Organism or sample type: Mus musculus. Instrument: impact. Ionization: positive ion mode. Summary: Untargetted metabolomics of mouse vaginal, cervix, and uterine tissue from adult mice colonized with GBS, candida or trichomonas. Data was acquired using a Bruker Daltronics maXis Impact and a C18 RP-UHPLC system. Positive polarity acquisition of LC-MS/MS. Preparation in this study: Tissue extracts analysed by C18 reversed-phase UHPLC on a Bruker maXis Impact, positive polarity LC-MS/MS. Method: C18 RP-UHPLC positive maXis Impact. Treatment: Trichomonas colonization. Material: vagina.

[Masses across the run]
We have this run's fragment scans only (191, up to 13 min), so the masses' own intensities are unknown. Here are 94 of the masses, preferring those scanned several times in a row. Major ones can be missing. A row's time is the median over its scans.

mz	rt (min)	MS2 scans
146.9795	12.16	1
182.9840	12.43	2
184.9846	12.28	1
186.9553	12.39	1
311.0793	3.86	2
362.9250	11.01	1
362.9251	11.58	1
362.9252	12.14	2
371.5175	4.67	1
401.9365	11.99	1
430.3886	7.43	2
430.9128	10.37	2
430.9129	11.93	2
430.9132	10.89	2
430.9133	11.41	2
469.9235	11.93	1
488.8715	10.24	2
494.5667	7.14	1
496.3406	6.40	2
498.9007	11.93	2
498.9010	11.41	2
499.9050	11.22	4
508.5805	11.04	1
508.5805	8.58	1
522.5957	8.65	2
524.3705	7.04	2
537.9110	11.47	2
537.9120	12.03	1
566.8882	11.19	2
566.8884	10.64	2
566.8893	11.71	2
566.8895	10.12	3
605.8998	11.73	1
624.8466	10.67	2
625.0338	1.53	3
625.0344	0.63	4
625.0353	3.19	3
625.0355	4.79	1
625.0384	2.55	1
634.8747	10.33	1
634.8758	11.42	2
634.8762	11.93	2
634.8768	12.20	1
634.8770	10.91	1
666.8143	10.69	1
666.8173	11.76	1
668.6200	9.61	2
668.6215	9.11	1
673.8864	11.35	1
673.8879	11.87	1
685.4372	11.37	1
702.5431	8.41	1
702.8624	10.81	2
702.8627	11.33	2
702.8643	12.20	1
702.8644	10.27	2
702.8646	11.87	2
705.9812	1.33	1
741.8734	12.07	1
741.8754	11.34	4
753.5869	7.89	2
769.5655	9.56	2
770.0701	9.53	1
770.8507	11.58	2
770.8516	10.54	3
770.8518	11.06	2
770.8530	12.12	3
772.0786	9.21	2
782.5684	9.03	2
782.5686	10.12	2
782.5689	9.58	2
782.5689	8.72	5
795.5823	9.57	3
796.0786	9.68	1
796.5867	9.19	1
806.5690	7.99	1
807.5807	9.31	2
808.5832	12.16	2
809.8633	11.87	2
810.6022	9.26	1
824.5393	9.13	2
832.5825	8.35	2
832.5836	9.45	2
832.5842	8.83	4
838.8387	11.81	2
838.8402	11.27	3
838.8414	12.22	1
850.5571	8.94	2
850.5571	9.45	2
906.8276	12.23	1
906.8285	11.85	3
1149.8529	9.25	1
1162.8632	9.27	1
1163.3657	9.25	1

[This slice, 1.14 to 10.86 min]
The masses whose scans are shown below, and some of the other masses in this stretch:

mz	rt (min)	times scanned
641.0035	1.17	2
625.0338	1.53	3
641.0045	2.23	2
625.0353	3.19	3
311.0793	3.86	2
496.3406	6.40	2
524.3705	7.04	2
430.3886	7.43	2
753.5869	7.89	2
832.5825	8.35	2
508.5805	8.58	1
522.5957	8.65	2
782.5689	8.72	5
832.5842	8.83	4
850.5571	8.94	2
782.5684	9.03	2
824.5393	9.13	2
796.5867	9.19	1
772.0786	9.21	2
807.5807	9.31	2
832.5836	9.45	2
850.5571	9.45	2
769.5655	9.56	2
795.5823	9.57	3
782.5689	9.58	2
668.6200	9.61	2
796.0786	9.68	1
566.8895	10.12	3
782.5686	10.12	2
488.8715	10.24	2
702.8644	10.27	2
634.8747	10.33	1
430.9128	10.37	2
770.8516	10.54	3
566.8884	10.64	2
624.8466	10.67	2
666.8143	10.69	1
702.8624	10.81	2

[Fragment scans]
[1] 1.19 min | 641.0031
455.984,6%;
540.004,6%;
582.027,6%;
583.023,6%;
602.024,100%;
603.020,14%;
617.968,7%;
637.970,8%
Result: Reads as inorganic or metal-containing ion. A better scan would help confirm this.

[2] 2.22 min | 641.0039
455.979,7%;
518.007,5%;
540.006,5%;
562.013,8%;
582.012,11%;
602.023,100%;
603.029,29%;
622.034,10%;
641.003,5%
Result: Reads as inorganic or metal-containing ion. A better scan would help confirm this.

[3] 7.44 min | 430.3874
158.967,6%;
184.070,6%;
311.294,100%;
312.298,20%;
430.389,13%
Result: [M]+ of C25H52NO4; a weak lead is bis(2-hydroxyethyl)-methyl-(2-octadecanoyloxyethyl)azanium, CCCCCCCCCCCCCCCCCC(=O)OCC[N+](C)(CCO)CCO or something close to it.
Assigned peaks:
- 430.389: precursor
- 311.294: C20H39O2+ loss of C5H13NO2

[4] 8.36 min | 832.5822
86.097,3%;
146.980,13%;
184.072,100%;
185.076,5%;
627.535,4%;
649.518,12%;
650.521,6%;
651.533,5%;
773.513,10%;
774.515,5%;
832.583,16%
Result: Tentative composition C46H84NNaO8P+. Class: Glycerophospholipids.
Assigned peaks:
- 832.583: precursor
- 773.513: C43H75NaO8P+ loss of C3H9N

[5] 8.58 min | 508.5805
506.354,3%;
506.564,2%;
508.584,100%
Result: The ion is C35H74N+.

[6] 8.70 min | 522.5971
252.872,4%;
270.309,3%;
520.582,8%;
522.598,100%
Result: Reads as inorganic or metal-containing ion.

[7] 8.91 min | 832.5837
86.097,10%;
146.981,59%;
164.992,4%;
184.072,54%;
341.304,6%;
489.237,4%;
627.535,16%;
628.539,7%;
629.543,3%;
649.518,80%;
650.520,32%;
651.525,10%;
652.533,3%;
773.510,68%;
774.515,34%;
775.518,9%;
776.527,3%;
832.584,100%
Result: Tentative composition C46H84NNaO8P+.
Assigned peaks:
- 832.584: precursor
- 773.510: C43H75NaO8P+ loss of C3H9N
- 489.237: C25H39NaO6P+
- 341.304: C21H41O3+
- 164.992: C2H7NaO5P+
- 146.981: C2H5NaO4P+
- 86.097: C5H12N+

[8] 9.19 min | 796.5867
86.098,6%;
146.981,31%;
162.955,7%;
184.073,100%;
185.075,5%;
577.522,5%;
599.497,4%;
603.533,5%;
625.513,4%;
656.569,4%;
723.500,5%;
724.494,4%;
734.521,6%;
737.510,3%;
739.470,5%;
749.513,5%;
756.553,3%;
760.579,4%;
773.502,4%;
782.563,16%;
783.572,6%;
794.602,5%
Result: Tentative composition C45H83NO8P+.
Assigned peaks:
- 723.500: C41H72O8P+ loss of C4H11N
- 603.533: C39H71O4+ loss of C6H12NO4P
- 577.522: C37H69O4+
- 184.073: C5H15NO4P+

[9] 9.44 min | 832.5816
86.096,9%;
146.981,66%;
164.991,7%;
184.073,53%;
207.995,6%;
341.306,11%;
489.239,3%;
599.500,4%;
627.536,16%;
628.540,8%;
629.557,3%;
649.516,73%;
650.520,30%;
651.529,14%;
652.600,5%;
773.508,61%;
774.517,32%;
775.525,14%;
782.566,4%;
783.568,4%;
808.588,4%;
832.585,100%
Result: Tentative composition C46H84NNaO8P+. Class: Glycerophospholipids.
Assigned peaks:
- 832.585: precursor
- 775.525: C43H77NaO8P+ loss of C3H7N
- 774.517: C43H76NaO8P+•
- 773.508: C43H75NaO8P+ loss of C3H9N
- 489.239: C25H39NaO6P+
- 341.306: C21H41O3+
- 146.981: C2H5NaO4P+
- 86.096: C5H12N+

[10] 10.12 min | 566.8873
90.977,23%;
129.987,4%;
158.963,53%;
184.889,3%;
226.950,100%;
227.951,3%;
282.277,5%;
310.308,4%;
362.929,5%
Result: Reads as salt cluster ion.

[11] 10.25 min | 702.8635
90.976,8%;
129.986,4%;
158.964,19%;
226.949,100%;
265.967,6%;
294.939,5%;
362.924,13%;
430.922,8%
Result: Reads as salt cluster ion. A better scan would help confirm this.

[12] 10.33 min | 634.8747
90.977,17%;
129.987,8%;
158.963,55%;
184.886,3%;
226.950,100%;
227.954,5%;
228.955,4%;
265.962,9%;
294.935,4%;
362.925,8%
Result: Reads as salt cluster ion.

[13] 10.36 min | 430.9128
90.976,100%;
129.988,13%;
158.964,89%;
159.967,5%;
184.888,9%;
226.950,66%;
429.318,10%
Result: Reads as salt cluster ion.

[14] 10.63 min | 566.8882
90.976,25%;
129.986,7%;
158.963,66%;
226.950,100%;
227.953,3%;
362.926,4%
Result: Reads as salt cluster ion.

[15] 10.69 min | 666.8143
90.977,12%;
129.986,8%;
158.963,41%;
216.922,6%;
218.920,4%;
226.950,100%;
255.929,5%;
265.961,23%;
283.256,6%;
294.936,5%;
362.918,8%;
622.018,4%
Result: Reads as inorganic or metal-containing ion.

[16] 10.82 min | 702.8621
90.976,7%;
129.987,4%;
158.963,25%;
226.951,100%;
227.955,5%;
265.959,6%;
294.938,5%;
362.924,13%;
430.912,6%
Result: Reads as salt cluster ion. A better scan would help confirm this.

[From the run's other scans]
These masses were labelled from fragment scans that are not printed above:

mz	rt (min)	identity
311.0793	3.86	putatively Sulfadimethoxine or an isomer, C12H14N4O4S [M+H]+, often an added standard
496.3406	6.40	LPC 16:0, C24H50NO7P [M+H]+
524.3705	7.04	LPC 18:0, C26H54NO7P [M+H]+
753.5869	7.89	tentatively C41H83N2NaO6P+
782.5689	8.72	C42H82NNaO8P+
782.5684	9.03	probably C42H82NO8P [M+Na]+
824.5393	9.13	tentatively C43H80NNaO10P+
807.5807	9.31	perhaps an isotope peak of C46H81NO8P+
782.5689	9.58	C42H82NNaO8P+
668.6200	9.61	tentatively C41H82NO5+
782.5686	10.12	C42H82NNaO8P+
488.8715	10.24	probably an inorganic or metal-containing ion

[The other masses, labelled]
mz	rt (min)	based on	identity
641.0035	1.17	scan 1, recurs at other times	probably an inorganic or metal-containing ion (perhaps background, or a peak's tail)
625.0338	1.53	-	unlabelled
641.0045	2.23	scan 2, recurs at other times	probably an inorganic or metal-containing ion (perhaps background, or a peak's tail)
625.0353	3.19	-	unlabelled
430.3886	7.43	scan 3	tentatively bis(2-hydroxyethyl)-methyl-(2-octadecanoyloxyethyl)azanium or an isomer, C25H52NO4 [M]+, usually a lab contaminant
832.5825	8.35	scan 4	tentatively C46H84NNaO8P+
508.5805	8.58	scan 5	probably C35H74N+
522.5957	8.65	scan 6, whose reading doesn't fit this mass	unlabelled
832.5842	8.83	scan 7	tentatively C46H84NNaO8P+
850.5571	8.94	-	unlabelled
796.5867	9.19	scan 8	tentatively C45H83NO8P+
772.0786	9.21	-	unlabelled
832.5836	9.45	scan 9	tentatively C46H84NNaO8P+
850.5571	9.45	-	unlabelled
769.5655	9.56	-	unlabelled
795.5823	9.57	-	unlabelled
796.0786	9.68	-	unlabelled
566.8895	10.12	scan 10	probably a salt cluster ion
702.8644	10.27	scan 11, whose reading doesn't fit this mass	unlabelled
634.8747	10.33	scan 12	probably a salt cluster ion
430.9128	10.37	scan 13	probably a salt cluster ion
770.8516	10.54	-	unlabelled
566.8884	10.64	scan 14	probably a salt cluster ion
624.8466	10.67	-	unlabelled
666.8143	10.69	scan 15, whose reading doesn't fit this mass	unlabelled
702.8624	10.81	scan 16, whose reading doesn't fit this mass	unlabelled